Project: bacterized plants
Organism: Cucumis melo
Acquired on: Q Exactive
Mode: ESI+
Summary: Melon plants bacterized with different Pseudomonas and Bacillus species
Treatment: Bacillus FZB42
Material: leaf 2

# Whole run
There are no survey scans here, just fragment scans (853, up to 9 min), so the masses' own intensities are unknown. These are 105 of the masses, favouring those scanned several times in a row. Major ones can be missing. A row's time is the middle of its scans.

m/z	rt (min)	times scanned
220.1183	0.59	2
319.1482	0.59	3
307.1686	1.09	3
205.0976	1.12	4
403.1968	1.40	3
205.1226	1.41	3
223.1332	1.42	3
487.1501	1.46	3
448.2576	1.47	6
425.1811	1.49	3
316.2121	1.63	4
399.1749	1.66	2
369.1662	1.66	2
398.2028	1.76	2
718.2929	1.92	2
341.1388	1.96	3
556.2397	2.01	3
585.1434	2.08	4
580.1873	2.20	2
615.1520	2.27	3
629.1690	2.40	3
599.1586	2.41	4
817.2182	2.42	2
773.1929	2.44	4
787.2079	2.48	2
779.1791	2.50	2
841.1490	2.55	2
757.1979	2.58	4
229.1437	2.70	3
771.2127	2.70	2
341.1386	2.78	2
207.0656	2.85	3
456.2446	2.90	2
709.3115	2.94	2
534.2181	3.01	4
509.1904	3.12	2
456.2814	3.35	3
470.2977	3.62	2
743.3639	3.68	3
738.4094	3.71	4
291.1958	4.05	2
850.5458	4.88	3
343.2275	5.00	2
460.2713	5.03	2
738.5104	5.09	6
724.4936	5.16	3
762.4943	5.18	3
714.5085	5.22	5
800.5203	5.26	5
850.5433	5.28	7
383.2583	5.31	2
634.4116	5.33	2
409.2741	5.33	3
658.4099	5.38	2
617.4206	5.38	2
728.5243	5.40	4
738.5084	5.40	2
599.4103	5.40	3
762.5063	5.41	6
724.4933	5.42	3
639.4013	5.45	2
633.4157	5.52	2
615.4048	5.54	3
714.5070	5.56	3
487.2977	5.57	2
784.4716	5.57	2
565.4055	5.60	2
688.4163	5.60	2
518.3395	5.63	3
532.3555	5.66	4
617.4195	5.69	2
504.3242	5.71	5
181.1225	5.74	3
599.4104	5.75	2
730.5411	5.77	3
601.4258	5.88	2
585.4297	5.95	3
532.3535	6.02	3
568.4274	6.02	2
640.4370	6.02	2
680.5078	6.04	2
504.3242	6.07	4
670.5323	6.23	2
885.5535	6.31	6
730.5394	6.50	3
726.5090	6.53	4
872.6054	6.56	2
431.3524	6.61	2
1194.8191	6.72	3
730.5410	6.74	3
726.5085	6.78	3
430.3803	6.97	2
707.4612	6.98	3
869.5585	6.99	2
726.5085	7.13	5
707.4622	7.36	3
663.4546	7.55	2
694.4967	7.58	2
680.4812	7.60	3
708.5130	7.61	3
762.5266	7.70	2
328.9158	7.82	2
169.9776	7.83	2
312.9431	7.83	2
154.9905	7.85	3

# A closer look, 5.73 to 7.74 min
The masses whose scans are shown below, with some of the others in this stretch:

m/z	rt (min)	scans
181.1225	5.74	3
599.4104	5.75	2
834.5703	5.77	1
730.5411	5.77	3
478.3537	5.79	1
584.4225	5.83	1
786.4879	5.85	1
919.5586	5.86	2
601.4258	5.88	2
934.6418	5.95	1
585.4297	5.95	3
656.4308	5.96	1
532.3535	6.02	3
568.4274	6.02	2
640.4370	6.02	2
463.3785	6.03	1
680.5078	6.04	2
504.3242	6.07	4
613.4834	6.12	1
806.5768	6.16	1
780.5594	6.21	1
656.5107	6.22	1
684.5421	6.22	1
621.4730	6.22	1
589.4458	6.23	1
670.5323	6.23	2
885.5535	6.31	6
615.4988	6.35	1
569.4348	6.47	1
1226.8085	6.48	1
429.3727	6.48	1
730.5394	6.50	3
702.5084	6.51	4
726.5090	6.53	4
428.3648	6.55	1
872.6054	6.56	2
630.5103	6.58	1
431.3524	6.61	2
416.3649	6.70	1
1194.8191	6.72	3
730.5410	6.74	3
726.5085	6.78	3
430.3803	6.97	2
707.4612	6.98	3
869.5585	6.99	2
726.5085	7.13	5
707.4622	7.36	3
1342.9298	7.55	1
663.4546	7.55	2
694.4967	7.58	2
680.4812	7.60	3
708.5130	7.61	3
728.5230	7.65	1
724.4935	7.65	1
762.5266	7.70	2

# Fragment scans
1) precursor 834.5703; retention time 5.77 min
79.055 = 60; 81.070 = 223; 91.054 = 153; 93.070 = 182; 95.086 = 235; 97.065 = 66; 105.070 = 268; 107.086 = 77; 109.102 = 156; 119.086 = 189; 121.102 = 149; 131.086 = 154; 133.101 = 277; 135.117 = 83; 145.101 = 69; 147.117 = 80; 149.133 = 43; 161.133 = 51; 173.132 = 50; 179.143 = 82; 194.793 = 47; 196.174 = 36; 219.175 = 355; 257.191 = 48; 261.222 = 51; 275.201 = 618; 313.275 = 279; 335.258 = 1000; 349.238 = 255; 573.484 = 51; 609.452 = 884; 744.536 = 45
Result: By mass alone: 133.101 C10H13+, 119.086 C9H11+, 105.070 C8H9+, 95.086 C7H11+, 81.070 C6H9+. No confident formula. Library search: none.

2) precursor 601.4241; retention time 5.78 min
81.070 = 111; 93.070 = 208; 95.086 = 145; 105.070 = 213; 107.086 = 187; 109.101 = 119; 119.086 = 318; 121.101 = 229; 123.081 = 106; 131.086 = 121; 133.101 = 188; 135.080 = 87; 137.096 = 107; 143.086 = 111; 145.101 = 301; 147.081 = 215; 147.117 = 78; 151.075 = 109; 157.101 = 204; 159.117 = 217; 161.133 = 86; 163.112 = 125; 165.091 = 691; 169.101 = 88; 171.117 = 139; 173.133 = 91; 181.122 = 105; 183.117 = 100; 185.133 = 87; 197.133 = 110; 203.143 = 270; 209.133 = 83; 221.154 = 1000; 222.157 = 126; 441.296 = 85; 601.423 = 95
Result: Composition C40H57O4+; not identified further. Likely class: Prenol lipids.

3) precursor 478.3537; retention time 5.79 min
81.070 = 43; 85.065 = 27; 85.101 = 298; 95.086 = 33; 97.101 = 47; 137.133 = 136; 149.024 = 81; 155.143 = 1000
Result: Composition C28H48NO5+; not identified further.

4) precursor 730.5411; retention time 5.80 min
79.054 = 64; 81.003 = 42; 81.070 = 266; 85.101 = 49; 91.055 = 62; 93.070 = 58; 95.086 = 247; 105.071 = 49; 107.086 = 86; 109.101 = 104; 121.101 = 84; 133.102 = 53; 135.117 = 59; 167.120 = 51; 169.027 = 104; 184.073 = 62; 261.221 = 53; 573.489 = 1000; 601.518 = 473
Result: Best ion formula, uncertain: C40H77NO8P+.

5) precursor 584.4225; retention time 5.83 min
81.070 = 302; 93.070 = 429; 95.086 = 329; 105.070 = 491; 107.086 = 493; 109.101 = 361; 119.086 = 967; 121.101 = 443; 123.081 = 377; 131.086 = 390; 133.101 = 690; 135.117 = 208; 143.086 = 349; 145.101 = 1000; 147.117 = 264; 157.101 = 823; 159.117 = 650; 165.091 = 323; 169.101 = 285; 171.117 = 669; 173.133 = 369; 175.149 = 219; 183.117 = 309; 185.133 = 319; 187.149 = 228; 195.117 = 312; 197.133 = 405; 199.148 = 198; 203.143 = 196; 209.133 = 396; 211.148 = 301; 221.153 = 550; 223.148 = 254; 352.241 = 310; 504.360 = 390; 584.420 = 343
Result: By mass alone: 171.117 C13H15+, 157.101 C12H13+, 145.101 C11H13+, 133.101 C10H13+, 119.086 C9H11+. Candidate ion formulas, none certain: C36H59NO3P+, score 0.08. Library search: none.

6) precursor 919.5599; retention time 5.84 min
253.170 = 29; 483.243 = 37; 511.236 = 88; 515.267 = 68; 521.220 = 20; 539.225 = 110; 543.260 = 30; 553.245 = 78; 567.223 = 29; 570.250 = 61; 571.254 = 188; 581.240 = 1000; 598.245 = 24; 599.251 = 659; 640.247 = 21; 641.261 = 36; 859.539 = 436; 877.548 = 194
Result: Precursor loses C2H2O to 877.548, C2H4O2 to 859.539. Assigned product ions: 859.539 C53H71N4O6+, 599.251 C33H35N4O7+, 581.240 C33H33N4O6+. Best ion formula, uncertain: C55H75N4O8+.

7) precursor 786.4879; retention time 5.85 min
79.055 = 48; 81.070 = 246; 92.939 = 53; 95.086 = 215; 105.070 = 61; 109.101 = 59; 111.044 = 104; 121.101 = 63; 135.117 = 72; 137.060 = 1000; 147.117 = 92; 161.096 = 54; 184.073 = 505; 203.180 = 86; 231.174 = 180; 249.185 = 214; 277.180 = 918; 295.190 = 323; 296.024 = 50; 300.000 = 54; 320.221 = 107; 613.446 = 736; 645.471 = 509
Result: By mass alone: 147.117 C11H15+, 135.117 C10H15+, 111.044 C6H7O2+, 95.086 C7H11+, 81.070 C6H9+. No confident formula. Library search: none.

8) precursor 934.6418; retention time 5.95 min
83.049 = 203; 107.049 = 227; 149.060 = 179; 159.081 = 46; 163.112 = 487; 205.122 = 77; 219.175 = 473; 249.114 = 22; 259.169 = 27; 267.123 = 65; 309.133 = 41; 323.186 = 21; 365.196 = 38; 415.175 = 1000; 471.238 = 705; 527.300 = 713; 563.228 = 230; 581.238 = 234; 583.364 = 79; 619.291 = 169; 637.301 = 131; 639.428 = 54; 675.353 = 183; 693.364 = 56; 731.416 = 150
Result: Assigned ions: 527.300 C31H43O7+, 471.238 C27H35O7+, 415.175 C23H27O7+, 163.112 C11H15O+. Likely CC(C)(C)c1cc(CCC(=O)OCC(CO)(COC(=O)CCc2cc(C(C)(C)C)c(O)c(C(C)(C)C)c2)COC(=O)CCc2cc(C(C)(C)C)c(O)c(C(C)(C)C)c2)cc(C(C)(C)C)c1O (C56H84O10, [M+NH4]+).
Ranked candidates for C56H84O10 [M+NH4]+:
CC(C)(C)c1cc(CCC(=O)OCC(CO)(COC(=O)CCc2cc(C(C)(C)C)c(O)c(C(C)(C)C)c2)COC(=O)CCc2cc(C(C)(C)C)c(O)c(C(C)(C)C)c2)cc(C(C)(C)C)c1O: 75%
something else: 25%

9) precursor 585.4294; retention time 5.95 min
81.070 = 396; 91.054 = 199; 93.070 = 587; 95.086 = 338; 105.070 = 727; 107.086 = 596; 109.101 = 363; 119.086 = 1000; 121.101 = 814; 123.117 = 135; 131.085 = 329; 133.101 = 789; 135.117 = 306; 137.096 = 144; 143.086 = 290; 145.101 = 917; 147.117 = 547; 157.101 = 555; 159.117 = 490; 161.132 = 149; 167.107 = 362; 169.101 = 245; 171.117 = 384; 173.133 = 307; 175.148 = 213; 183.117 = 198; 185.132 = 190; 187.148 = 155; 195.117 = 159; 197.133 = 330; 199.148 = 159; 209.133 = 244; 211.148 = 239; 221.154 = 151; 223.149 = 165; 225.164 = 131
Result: Assigned ions: 145.101 C11H13+, 133.101 C10H13+, 121.101 C9H13+, 119.086 C9H11+. Level 3: C40H56O3 | [M+H]+ | Antheraxanthin or isomer | CC(C=CC=C(C)C=CC1=C(C)CC(O)CC1(C)C)=CC=CC=C(C)C=CC=C(C)C=CC12OC1(C)CC(O)CC2(C)C. Compound class: Prenol lipids.

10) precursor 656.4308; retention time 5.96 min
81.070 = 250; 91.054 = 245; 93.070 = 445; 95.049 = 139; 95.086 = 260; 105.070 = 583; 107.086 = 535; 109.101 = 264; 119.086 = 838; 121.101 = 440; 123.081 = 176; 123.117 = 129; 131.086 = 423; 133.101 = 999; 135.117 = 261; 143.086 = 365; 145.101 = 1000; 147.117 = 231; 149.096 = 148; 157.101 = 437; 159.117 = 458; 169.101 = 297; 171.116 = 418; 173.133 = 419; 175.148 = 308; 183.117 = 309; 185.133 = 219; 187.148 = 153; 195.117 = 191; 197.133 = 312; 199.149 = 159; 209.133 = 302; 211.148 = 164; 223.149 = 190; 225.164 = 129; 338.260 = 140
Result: By mass alone: 145.101 C11H13+, 133.101 C10H13+, 119.086 C9H11+, 107.086 C8H11+, 105.070 C8H9+. Candidate ion formulas, none certain: C42H58NO5+, score 0.42. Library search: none.

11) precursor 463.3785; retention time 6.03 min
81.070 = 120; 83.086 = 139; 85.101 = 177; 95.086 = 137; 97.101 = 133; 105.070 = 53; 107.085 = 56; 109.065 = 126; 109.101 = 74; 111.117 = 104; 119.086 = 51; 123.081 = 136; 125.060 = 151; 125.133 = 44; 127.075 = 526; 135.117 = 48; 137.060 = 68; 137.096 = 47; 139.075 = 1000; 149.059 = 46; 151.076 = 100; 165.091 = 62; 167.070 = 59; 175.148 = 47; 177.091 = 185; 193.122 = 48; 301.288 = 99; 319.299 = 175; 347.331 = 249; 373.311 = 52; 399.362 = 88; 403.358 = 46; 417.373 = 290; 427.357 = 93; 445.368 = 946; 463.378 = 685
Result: Fragment formulas: 445.368 C29H49O3+, 417.373 C28H49O2+, 347.331 C24H43O+, 177.091 C11H13O2+, 139.075 C8H11O2+, 127.075 C7H11O2+. Composition C29H51O4+; not identified further.

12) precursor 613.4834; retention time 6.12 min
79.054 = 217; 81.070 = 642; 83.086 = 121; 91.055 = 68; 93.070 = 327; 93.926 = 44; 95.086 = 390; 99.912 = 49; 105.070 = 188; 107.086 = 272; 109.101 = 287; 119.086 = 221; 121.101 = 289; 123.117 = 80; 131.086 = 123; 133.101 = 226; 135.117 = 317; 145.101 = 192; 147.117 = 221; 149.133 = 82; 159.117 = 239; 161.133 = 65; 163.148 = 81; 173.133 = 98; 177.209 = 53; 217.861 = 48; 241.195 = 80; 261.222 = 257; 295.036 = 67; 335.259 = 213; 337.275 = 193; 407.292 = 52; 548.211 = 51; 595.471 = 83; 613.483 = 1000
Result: Likely formula C39H64O5 ([M+H]+, ion C39H65O5+). Likely class: Glycerolipids.

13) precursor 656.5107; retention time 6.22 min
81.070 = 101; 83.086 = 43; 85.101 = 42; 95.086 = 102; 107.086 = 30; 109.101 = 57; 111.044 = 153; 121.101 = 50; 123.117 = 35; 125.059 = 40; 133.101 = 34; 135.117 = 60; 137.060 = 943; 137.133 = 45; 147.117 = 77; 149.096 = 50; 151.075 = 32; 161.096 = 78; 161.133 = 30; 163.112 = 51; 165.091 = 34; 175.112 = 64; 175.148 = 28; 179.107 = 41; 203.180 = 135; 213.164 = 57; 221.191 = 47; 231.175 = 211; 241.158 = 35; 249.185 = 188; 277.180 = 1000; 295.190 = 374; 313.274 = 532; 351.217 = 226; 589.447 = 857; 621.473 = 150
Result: Likely formula C37H66O8 ([M+NH4]+, ion C37H70NO8+).

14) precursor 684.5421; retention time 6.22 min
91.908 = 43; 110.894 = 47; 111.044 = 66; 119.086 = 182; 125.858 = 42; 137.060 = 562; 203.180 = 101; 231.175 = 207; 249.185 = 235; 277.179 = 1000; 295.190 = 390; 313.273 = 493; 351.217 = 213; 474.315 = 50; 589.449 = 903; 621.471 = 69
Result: Likely formula C39H70O8 ([M+NH4]+, ion C39H74NO8+).
Ranked candidates for C39H70O8 [M+NH4]+:
CCCCCCCCCCCCCCCC(=O)OCC(CO)OC(=O)CCCCCCC1C(=O)CC(O)C1C=CC(O)CCCCC: 5%
CCCCCCCCCCCCCCC(OCOC)C1CCC(C2CCC(CCCCCC(CC3=CC(C)OC3=O)OCOC)O2)O1: 4%
CCCCCCCCCCCCCCC(O)C1CCC(C(O)CCCCC(O)CCCCCC(CC2=CC(C)OC2=O)OC(C)=O)O1: 4%
something else: 87%

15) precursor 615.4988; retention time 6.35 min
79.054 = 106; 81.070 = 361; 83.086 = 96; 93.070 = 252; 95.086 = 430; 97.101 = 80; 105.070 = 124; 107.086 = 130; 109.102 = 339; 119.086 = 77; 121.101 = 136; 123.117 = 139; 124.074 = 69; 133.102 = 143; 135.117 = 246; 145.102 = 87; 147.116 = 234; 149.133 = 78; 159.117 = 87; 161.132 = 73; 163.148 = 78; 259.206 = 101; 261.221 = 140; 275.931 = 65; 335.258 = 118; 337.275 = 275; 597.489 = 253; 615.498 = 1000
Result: Likely formula C39H66O5 ([M+H]+, ion C39H67O5+). Likely class: Glycerolipids.

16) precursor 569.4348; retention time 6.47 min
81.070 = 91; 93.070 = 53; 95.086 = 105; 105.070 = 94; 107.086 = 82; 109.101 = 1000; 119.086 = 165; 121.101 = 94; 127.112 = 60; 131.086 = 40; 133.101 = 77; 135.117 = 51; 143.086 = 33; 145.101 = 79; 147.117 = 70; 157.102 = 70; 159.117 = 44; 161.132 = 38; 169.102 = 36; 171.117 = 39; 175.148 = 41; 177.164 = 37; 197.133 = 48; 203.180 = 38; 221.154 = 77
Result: Fragments: 119.086 C9H11+, 109.101 C8H13+. Composition C40H57O2+; not identified further. Likely class: Prenol lipids.

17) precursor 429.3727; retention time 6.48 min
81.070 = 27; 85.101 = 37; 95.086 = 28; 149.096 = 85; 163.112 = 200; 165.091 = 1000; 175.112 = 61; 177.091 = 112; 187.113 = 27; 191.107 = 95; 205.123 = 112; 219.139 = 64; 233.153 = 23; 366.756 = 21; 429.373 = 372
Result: Fragment formulas: 205.123 C13H17O2+, 165.091 C10H13O2+, 163.112 C11H15O+. Composition C29H49O2+; not identified further. Likely class: Prenol lipids.

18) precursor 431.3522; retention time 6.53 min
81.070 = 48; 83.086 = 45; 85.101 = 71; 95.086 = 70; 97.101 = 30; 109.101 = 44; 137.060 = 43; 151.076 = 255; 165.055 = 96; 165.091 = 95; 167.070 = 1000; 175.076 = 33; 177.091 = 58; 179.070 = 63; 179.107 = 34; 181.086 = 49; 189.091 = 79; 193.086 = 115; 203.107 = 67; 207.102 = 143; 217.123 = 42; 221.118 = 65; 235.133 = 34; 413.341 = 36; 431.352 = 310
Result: Assigned ions: 207.102 C12H15O3+, 193.086 C11H13O3+, 167.070 C9H11O3+, 165.091 C10H13O2+, 165.055 C9H9O3+, 151.076 C9H11O2+. Composition C28H47O3+; not identified further. Likely class: Prenol lipids.

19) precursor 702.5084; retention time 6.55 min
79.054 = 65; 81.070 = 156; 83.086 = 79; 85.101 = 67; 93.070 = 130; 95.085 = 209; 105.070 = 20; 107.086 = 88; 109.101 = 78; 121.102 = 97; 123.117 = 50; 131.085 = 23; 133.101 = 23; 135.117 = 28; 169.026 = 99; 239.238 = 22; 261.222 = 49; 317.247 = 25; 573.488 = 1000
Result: Fragment formulas: 573.488 C37H65O4+, 169.026 C4H10O5P+, 121.102 C9H13+, 95.085 C7H11+, 93.070 C7H9+, 81.070 C6H9+. Composition C38H73NO8P+; not identified further. Likely class: Glycerophospholipids.

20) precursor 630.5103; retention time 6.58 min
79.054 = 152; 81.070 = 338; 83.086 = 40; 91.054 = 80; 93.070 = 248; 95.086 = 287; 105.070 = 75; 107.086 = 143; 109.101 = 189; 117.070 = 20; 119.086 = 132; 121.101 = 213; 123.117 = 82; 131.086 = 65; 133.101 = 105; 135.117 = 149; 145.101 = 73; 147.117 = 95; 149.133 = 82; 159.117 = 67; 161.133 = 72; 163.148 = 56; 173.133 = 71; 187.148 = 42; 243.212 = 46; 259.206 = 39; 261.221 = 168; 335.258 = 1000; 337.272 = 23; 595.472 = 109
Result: Lipid: DG 18:3_18:3 (C39H64O5, [M+NH4]+).

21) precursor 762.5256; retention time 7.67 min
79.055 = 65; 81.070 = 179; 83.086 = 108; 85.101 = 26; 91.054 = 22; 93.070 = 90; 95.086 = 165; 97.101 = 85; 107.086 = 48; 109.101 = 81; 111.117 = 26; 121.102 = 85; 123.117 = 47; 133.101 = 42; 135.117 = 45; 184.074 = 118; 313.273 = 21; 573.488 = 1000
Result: Lipid: PG 34:3 (C40H73O10P, [M+NH4]+).

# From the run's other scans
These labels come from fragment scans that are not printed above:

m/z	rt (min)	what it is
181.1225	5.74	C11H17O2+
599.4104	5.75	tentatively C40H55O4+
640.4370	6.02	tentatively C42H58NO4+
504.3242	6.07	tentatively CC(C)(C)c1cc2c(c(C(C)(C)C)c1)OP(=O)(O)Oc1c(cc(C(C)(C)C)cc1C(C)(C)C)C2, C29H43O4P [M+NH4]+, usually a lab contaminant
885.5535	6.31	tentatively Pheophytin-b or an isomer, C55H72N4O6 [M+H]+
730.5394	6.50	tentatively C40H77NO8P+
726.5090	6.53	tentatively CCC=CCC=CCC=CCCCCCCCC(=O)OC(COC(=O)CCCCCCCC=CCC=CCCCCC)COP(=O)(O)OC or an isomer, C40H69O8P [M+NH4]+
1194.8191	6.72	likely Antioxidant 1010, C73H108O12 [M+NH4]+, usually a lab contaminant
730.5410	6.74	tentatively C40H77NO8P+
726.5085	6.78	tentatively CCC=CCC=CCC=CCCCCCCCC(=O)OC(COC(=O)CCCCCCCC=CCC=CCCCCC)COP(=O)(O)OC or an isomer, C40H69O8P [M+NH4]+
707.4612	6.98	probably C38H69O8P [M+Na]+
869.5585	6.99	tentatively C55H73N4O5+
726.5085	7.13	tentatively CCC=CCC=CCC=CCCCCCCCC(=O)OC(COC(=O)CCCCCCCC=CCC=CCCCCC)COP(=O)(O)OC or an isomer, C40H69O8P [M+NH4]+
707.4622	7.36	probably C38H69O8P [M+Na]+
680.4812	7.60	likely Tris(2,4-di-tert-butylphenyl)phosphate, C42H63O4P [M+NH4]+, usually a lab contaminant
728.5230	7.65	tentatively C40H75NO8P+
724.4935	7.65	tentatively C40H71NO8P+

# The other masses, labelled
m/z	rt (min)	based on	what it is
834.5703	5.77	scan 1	no label
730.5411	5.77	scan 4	tentatively C40H77NO8P+
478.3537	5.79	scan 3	C28H48NO5+
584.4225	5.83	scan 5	no label
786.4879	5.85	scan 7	no label
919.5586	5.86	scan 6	tentatively C55H75N4O8+
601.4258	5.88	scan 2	C40H57O4+
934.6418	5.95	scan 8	likely CC(C)(C)c1cc(CCC(=O)OCC(CO)(COC(=O)CCc2cc(C(C)(C)C)c(O)c(C(C)(C)C)c2)COC(=O)CCc2cc(C(C)(C)C)c(O)c(C(C)(C)C)c2)cc(C(C)(C)C)c1O, C56H84O10 [M+NH4]+, usually a lab contaminant
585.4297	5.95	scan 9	tentatively Antheraxanthin or an isomer, C40H56O3 [M+H]+
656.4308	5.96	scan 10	no label
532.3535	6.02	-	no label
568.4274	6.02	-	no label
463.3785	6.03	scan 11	C29H51O4+
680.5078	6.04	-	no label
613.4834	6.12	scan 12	probably C39H64O5 [M+H]+
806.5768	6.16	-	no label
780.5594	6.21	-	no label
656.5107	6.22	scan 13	probably C37H66O8 [M+NH4]+
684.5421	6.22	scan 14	probably C39H70O8 [M+NH4]+
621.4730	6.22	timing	probably [M+H-H2O]+ of the molecule that gives 656.5107 (C37H66O8)
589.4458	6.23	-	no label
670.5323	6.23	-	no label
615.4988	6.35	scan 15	probably C39H66O5 [M+H]+
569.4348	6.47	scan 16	C40H57O2+
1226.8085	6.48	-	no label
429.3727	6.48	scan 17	C29H49O2+
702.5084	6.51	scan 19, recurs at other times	C38H73NO8P+ (perhaps background, or a peak's tail)
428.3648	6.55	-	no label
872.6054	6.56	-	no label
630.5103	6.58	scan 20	DG 18:3_18:3, C39H64O5 [M+NH4]+
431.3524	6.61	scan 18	C28H47O3+
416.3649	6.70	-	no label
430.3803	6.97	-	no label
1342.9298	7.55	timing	probably [2M+NH4]+ of the molecule that gives 680.4812 (likely Tris(2,4-di-tert-butylphenyl)phosphate), usually a lab contaminant
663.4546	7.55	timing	probably [M+H]+ of the molecule that gives 680.4812 (likely Tris(2,4-di-tert-butylphenyl)phosphate), usually a lab contaminant
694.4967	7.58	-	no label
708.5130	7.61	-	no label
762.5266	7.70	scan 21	PG 34:3 or its isomer BMP, C40H73O10P [M+NH4]+

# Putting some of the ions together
- At 6.22 min, 2 masses probably come from one molecule, C37H66O8: 656.5107 [M+NH4]+ and 621.4730 [M+H-H2O]+.
- At 7.60 min, 3 masses probably come from one molecule, likely Tris(2,4-di-tert-butylphenyl)phosphate (C42H63O4P), usually a lab contaminant: 680.4812 [M+NH4]+, 663.4546 [M+H]+ and 1342.9298 [2M+NH4]+.